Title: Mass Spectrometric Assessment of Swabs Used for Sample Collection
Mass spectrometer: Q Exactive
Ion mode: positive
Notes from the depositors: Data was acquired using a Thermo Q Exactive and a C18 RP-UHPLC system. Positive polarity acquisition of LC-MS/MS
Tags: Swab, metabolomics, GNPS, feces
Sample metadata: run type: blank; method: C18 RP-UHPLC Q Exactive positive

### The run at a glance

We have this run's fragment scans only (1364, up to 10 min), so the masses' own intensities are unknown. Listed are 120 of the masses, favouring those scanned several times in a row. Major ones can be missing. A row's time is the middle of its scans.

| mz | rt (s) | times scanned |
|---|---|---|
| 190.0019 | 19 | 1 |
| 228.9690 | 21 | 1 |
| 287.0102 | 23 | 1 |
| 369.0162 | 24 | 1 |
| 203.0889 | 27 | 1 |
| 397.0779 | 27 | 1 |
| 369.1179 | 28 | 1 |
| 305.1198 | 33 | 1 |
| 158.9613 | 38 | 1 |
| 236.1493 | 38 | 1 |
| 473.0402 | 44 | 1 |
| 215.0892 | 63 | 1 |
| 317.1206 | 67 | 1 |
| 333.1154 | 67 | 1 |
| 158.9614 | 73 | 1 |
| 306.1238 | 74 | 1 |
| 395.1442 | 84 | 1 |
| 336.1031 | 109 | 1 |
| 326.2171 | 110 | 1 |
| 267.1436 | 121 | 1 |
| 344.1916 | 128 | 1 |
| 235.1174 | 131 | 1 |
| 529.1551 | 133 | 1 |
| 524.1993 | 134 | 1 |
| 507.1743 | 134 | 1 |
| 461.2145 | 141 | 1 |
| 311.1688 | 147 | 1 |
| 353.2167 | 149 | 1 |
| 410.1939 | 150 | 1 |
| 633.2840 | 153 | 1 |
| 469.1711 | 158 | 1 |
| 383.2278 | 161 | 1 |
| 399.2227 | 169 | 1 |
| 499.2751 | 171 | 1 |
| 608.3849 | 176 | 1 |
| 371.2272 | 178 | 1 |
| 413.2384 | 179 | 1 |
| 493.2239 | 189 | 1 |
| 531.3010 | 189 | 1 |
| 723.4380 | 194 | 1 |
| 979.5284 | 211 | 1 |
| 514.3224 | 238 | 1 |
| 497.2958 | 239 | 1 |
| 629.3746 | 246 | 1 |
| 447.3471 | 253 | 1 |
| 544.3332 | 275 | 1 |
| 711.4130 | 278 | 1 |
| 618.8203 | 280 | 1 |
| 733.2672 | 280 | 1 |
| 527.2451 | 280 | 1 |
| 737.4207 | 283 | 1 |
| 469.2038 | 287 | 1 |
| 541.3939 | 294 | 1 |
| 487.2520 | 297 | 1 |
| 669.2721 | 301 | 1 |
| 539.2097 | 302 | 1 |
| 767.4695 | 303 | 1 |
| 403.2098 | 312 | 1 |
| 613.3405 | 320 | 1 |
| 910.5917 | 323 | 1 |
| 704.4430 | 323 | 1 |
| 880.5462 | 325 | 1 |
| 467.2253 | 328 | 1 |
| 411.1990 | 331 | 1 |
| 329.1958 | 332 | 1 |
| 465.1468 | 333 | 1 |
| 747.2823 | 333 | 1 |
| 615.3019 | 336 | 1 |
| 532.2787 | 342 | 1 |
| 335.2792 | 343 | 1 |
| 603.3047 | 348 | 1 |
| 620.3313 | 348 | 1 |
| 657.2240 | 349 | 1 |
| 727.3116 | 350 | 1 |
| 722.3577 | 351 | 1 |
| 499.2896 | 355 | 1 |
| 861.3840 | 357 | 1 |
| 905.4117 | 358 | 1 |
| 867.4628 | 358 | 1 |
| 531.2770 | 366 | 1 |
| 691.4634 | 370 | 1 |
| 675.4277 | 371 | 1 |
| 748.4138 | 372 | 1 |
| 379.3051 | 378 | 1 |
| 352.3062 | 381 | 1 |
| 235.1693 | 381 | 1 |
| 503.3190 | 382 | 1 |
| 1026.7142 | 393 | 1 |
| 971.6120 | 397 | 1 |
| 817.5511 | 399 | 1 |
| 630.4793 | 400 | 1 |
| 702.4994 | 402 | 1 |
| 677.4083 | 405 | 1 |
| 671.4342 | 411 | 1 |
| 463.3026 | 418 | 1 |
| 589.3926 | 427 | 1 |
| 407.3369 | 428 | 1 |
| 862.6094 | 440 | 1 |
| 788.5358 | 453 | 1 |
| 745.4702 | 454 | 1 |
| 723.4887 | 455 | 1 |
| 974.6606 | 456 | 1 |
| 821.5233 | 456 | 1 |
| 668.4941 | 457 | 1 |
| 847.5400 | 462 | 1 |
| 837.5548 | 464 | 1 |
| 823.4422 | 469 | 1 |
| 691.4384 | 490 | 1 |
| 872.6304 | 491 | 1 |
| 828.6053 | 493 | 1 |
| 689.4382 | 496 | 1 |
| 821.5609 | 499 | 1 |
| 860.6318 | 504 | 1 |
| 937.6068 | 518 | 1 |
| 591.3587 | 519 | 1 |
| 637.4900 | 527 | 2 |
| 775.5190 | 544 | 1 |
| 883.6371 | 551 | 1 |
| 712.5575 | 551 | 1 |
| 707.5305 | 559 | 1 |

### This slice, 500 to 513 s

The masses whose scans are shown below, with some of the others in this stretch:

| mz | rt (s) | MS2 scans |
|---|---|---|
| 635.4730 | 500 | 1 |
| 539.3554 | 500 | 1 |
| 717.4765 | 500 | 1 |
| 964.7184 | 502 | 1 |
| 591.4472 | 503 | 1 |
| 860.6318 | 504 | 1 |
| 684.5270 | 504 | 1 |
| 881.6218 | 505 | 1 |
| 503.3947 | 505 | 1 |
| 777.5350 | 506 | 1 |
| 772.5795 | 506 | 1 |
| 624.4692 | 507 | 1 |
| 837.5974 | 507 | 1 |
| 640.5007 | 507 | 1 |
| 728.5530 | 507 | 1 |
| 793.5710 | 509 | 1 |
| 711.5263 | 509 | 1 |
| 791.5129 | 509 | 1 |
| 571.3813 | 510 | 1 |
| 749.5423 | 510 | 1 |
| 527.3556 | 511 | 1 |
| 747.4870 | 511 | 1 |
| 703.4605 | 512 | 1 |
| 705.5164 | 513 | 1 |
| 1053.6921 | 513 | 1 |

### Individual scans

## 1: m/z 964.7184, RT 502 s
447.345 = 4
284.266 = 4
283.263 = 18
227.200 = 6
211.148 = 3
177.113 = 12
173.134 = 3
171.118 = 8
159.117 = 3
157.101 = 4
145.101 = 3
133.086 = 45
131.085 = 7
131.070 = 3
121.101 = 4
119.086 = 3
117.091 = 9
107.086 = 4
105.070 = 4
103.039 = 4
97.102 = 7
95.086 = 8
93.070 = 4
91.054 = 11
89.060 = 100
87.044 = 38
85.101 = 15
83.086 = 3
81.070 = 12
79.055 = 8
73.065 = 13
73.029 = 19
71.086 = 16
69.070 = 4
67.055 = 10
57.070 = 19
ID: Likely formula C48H98O17 ([M+NH4]+, ion C48H102NO17+). Estimated probability 0.89.
Peak assignments: 283.263: C18H35O2+ | 171.118: C13H15+ | 131.085: C10H11+ | 117.091: C6H13O2+ | 97.102: C7H13+ | 95.086: C7H11+ | 91.054: C7H7+ | 89.060: C4H9O2+ | 87.044: C4H7O2+ | 85.101: C6H13+ | 81.070: C6H9+ | 79.055: C6H7+ | 73.065: C4H9O+ | 73.029: C3H5O2+ | 71.086: C5H11+ | 67.055: C5H7+ | 57.070: C4H9+

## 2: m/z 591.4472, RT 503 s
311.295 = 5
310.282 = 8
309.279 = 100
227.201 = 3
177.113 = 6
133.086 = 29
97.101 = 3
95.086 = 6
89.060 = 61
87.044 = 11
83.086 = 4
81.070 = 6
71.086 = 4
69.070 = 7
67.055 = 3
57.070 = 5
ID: Ion formula probably C32H63O9+. Estimated probability 0.75.
Peak assignments: 311.295: C20H39O2+ | 309.279: C20H37O2+ | 95.086: C7H11+ | 87.044: C4H7O2+ | 81.070: C6H9+ | 71.086: C5H11+ | 69.070: C5H9+ | 57.070: C4H9+

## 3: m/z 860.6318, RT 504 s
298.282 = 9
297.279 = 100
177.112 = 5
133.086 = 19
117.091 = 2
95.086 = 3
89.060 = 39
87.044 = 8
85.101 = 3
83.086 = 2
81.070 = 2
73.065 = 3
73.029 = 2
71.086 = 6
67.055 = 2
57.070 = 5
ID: Likely formula C43H86O15 ([M+NH4]+, ion C43H90NO15+). Estimated probability 0.82.
Peak assignments: 297.279: C19H37O2+ | 89.060: C4H9O2+ | 87.044: C4H7O2+ | 71.086: C5H11+ | 57.070: C4H9+
Structure candidates for C43H86O15 [M+NH4]+, most likely first: 0.18 CCCCCCCCCCCCCCCCC(=O)OCCOCCOCCOCCOCCOCCOCCOCCOCCOCCOCCOCCOCCO (in silico) | 0.82 none of these

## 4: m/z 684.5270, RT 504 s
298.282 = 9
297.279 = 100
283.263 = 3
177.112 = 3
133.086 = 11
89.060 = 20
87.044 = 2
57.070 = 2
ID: Small ions: 89.060 C4H9O2+. No confident formula. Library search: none.

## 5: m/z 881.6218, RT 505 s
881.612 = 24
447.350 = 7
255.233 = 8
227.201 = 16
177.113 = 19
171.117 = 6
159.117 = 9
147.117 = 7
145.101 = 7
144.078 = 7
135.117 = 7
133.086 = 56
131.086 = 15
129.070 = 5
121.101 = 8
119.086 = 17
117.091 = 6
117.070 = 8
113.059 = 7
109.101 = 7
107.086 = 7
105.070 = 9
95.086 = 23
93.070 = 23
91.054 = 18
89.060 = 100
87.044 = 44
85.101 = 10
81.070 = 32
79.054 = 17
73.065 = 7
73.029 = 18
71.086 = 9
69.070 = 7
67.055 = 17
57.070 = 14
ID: Small ions: 171.117 C13H15+, 159.117 C12H15+, 147.117 C11H15+, 145.101 C11H13+, 135.117 C10H15+, 131.086 C10H11+, 129.070 C10H9+, 121.101 C9H13+, 119.086 C9H11+, 117.091 C6H13O2+, 117.070 C9H9+, 113.059 C6H9O2+, 109.101 C8H13+, 107.086 C8H11+, 105.070 C8H9+, 95.086 C7H11+, 93.070 C7H9+, 91.054 C7H7+, 89.060 C4H9O2+, 87.044 C4H7O2+, 85.101 C6H13+, 81.070 C6H9+, 79.054 C6H7+, 73.065 C4H9O+, 73.029 C3H5O2+, 71.086 C5H11+, 69.070 C5H9+, 67.055 C5H7+, 57.070 C4H9+. No confident formula. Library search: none.

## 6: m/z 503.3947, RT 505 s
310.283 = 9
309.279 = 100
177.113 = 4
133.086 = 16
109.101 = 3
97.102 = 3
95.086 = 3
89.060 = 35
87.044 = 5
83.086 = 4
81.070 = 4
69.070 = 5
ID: Likely formula C28H54O7 ([M+H]+, ion C28H55O7+). Estimated probability 0.77.
Peak assignments: 309.279: C20H37O2+ | 87.044: C4H7O2+ | 69.070: C5H9+

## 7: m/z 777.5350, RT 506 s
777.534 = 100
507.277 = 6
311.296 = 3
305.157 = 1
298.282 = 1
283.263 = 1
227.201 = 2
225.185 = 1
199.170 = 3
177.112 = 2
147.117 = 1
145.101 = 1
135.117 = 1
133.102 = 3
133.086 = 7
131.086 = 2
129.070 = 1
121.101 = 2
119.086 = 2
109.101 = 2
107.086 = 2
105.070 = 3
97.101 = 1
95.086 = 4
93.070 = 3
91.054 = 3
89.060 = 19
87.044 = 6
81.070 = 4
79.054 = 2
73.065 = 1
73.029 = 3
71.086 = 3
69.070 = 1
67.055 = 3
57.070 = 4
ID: Likely formula C39H78O13 ([M+Na]+, ion C39H78NaO13+). Another ion of the same compound would help confirm this. Estimated probability 0.75.
Peak assignments: 777.534: precursor | 507.277: C22H44NaO11+ | 311.296: C20H39O2+ | 305.157: C12H26NaO7+ | 283.263: C18H35O2+ | 227.201: C14H27O2+ | 225.185: C14H25O2+ | 199.170: C12H23O2+ | 147.117: C11H15+ | 145.101: C11H13+ | 135.117: C10H15+ | 131.086: C10H11+ | 129.070: C10H9+ | 121.101: C9H13+ | 119.086: C9H11+ | 109.101: C8H13+ | 107.086: C8H11+ | 105.070: C8H9+ | 97.101: C7H13+ | 95.086: C7H11+ | 93.070: C7H9+ | 91.054: C7H7+ | 89.060: C4H9O2+ | 87.044: C4H7O2+ | 81.070: C6H9+ | 79.054: C6H7+ | 73.065: C4H9O+ | 73.029: C3H5O2+ | 71.086: C5H11+ | 69.070: C5H9+ | 67.055: C5H7+ | 57.070: C4H9+

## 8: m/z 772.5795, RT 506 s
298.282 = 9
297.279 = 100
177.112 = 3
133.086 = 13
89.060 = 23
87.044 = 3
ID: Appears at about the same time as scan 7, and together they fit one molecule, C39H78O13, as [M+Na]+ there and [M+NH4]+ here. So this ion is probably C39H82NO13+.
Peak assignments: 297.279: C19H37O2+ | 89.060: C4H9O2+
Structure candidates for C39H78O13 [M+NH4]+, most likely first: 0.19 CCCCCCCCCCCCCCCCC(=O)OCCOCCOCCOCCOCCOCCOCCOCCOCCOCCOCCO (in silico) | 0.81 none of these

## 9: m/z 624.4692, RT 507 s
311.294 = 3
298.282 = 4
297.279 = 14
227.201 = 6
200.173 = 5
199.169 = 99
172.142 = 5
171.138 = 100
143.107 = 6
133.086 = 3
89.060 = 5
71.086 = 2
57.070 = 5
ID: [M+NH4]+ of C32H62O10; best candidate, uncertain: CCCCCCCCCC(=O)OCCOCCOCCOCCOCCOCCOCCOC(=O)CCCCCCC. Estimated probability 0.53.
Peak assignments: 297.279: C19H37O2+ | 227.201: C14H27O2+ | 199.169: C12H23O2+ | 171.138: C10H19O2+ | 143.107: C8H15O2+ | 89.060: C4H9O2+ | 57.070: C4H9+
Structure candidates for C32H62O10 [M+NH4]+, most likely first: 0.53 CCCCCCCCCC(=O)OCCOCCOCCOCCOCCOCCOCCOC(=O)CCCCCCC | 0.15 CCCCCCCCCC(=O)OCCOCCOCCOCCOCCOCCOCCOC(=O)C(CC)CCCC | 0.32 none of these

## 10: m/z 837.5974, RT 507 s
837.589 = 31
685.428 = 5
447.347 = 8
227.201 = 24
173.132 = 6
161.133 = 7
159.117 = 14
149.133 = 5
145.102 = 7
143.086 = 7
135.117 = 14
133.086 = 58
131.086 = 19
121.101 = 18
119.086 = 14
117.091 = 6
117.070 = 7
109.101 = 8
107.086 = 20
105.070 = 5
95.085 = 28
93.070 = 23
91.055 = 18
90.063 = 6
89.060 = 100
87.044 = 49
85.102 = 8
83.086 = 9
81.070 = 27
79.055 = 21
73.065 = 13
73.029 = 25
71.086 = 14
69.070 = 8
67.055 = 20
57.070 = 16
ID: Small ions: 173.132 C13H17+, 161.133 C12H17+, 159.117 C12H15+, 149.133 C11H17+, 145.102 C11H13+, 143.086 C11H11+, 135.117 C10H15+, 131.086 C10H11+, 121.101 C9H13+, 119.086 C9H11+, 117.091 C6H13O2+, 117.070 C9H9+, 109.101 C8H13+, 107.086 C8H11+, 105.070 C8H9+, 95.085 C7H11+, 93.070 C7H9+, 91.055 C7H7+, 89.060 C4H9O2+, 87.044 C4H7O2+, 85.102 C6H13+, 83.086 C6H11+, 81.070 C6H9+, 79.055 C6H7+, 73.065 C4H9O+, 73.029 C3H5O2+, 71.086 C5H11+, 69.070 C5H9+, 67.055 C5H7+, 57.070 C4H9+. No confident formula. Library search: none.

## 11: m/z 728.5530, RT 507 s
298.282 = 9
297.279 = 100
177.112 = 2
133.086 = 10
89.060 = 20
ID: Likely formula C37H74O12 ([M+NH4]+, ion C37H78NO12+). Estimated probability 0.87.
Peak assignments: 297.279: C19H37O2+ | 89.060: C4H9O2+
Structure candidates for C37H74O12 [M+NH4]+, most likely first: 0.19 CCCCCCCCCCCCCCCCC(=O)OCCOCCOCCOCCOCCOCCOCCOCCOCCOCCO (in silico) | 0.81 none of these

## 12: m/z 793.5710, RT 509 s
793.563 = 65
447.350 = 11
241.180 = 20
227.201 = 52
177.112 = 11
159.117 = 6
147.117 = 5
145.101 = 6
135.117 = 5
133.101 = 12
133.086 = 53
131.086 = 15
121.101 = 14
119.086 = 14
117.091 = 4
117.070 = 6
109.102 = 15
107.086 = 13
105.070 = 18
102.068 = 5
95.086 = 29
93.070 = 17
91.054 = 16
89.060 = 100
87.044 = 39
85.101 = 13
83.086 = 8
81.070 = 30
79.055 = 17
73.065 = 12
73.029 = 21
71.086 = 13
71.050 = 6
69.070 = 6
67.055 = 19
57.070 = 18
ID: Small ions: 159.117 C12H15+, 145.101 C11H13+, 135.117 C10H15+, 131.086 C10H11+, 121.101 C9H13+, 119.086 C9H11+, 117.070 C9H9+, 109.102 C8H13+, 107.086 C8H11+, 105.070 C8H9+, 95.086 C7H11+, 93.070 C7H9+, 91.054 C7H7+, 89.060 C4H9O2+, 87.044 C4H7O2+, 85.101 C6H13+, 83.086 C6H11+, 81.070 C6H9+, 79.055 C6H7+, 73.065 C4H9O+, 73.029 C3H5O2+, 71.086 C5H11+, 71.050 C4H7O+, 69.070 C5H9+, 67.055 C5H7+, 57.070 C4H9+. No confident formula. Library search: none.

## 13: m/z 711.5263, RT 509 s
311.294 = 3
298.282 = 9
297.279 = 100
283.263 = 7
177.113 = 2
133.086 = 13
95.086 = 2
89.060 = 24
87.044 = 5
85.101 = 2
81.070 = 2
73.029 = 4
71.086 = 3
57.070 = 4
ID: Comes out with scan 11, and together they fit one molecule, C37H74O12, as [M+NH4]+ there and [M+H]+ here. So this ion is probably C37H75O12+.
Peak assignments: 297.279: C19H37O2+ | 283.263: C18H35O2+ | 89.060: C4H9O2+ | 87.044: C4H7O2+

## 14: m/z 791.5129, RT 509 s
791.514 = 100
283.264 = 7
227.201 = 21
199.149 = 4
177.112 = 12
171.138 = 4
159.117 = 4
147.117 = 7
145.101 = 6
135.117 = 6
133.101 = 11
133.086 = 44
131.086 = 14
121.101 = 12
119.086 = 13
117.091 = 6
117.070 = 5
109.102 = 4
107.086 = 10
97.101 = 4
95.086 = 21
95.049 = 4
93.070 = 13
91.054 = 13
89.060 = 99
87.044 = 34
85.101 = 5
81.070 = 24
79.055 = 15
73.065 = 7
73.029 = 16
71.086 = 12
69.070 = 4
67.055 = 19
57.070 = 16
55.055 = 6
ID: Small ions: 147.117 C11H15+, 145.101 C11H13+, 135.117 C10H15+, 131.086 C10H11+, 121.101 C9H13+, 119.086 C9H11+, 117.091 C6H13O2+, 117.070 C9H9+, 107.086 C8H11+, 95.086 C7H11+, 93.070 C7H9+, 91.054 C7H7+, 89.060 C4H9O2+, 87.044 C4H7O2+, 85.101 C6H13+, 81.070 C6H9+, 79.055 C6H7+, 73.065 C4H9O+, 73.029 C3H5O2+, 71.086 C5H11+, 67.055 C5H7+, 57.070 C4H9+, 55.055 C4H7+. No confident formula. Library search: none.

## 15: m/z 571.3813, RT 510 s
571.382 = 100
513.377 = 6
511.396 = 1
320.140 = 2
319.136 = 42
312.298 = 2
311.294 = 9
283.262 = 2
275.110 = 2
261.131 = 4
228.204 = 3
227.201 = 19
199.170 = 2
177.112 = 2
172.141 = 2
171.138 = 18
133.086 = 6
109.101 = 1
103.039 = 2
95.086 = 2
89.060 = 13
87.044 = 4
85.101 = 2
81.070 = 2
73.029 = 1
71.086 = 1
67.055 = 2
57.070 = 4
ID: Ion formula probably C29H56NaO9+. Another ion of the same compound would help confirm this. Estimated probability 0.84.
Peak assignments: 571.382: precursor | 513.377: C27H54NaO7+ | 319.136: C12H24NaO8+ | 311.294: C20H39O2+ | 275.110: C10H20NaO7+ | 261.131: C10H22NaO6+ | 227.201: C14H27O2+ | 199.170: C12H23O2+ | 171.138: C10H19O2+ | 103.039: C4H7O3+ | 95.086: C7H11+ | 89.060: C4H9O2+ | 87.044: C4H7O2+ | 85.101: C6H13+ | 81.070: C6H9+ | 67.055: C5H7+ | 57.070: C4H9+

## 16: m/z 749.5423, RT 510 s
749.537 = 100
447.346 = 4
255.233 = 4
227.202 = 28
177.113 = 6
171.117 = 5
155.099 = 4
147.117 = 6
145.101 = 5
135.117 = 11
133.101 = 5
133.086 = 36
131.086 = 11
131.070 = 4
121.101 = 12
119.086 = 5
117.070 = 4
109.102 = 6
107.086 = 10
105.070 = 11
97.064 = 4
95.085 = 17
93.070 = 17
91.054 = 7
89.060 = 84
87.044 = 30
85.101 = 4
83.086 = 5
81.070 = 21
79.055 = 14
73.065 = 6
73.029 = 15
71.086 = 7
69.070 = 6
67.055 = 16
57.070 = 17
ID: Small ions: 171.117 C13H15+, 147.117 C11H15+, 145.101 C11H13+, 135.117 C10H15+, 131.086 C10H11+, 121.101 C9H13+, 117.070 C9H9+, 109.102 C8H13+, 107.086 C8H11+, 105.070 C8H9+, 95.085 C7H11+, 93.070 C7H9+, 91.054 C7H7+, 89.060 C4H9O2+, 87.044 C4H7O2+, 83.086 C6H11+, 81.070 C6H9+, 79.055 C6H7+, 73.065 C4H9O+, 73.029 C3H5O2+, 71.086 C5H11+, 69.070 C5H9+, 67.055 C5H7+, 57.070 C4H9+. Ranked ion formulas (unconfirmed): C40H77O12+ 0.16. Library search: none.

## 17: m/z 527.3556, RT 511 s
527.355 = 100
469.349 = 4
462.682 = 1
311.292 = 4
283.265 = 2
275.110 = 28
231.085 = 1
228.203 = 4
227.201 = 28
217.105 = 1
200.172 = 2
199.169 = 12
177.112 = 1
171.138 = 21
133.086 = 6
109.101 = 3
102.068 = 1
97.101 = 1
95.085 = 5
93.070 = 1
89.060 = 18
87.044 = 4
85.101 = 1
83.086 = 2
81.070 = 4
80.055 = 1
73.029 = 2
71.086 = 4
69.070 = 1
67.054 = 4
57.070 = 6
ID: Small ions: 171.138 C10H19O2+, 109.101 C8H13+, 95.085 C7H11+, 89.060 C4H9O2+, 87.044 C4H7O2+, 83.086 C6H11+, 81.070 C6H9+, 73.029 C3H5O2+, 71.086 C5H11+, 67.054 C5H7+, 57.070 C4H9+. Ranked ion formulas (unconfirmed): C27H52NaO8+ 0.14. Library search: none.

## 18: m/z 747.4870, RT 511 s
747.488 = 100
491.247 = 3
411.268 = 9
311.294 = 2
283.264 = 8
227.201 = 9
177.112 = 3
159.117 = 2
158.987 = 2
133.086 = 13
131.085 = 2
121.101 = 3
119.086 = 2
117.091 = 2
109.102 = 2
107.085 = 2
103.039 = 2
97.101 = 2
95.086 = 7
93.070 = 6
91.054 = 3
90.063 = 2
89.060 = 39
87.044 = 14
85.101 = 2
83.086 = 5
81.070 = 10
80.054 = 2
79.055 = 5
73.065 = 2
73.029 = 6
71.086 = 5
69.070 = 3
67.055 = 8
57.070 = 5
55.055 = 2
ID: Small ions: 131.085 C10H11+, 121.101 C9H13+, 119.086 C9H11+, 107.085 C8H11+, 95.086 C7H11+, 93.070 C7H9+, 91.054 C7H7+, 89.060 C4H9O2+, 87.044 C4H7O2+, 85.101 C6H13+, 83.086 C6H11+, 81.070 C6H9+, 79.055 C6H7+, 73.065 C4H9O+, 73.029 C3H5O2+, 71.086 C5H11+, 69.070 C5H9+, 67.055 C5H7+, 57.070 C4H9+. Ranked ion formulas (unconfirmed): C39H71O13+ 0.15. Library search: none.

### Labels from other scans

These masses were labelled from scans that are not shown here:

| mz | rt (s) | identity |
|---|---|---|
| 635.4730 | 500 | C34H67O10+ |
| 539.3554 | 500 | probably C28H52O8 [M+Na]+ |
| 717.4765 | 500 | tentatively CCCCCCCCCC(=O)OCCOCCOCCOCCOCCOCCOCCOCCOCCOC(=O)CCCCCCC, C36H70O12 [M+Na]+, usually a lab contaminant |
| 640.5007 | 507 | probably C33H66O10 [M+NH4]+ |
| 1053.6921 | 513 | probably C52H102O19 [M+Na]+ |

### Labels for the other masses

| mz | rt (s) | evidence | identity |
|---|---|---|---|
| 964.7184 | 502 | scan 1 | probably C48H98O17 [M+NH4]+ |
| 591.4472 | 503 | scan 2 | tentatively C32H63O9+ |
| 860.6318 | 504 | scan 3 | probably C43H86O15 [M+NH4]+ |
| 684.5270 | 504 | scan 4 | no label |
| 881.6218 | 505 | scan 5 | no label |
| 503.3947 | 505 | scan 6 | probably C28H54O7 [M+H]+ |
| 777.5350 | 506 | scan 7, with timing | probably [M+Na]+ of the molecule that gives 772.5795 (C39H78O13) |
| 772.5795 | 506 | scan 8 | probably C39H78O13 [M+NH4]+ |
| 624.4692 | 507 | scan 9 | tentatively CCCCCCCCCC(=O)OCCOCCOCCOCCOCCOCCOCCOC(=O)CCCCCCC, C32H62O10 [M+NH4]+, usually a lab contaminant |
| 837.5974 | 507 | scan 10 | no label |
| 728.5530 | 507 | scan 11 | probably C37H74O12 [M+NH4]+ |
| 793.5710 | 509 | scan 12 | no label |
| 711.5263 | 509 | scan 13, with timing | probably [M+H]+ of the molecule that gives 728.5530 (C37H74O12) |
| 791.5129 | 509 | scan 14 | no label |
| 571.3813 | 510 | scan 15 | tentatively C29H56NaO9+ |
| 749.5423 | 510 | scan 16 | no label |
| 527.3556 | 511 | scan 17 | no label |
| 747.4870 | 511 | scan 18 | no label |
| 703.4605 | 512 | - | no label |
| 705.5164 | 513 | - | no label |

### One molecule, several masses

- At 506 s, 2 masses probably come from one molecule, C39H78O13: 772.5795 [M+NH4]+ and 777.5350 [M+Na]+.
- At 507 s, 2 masses probably come from one molecule, C37H74O12: 728.5530 [M+NH4]+ and 711.5263 [M+H]+.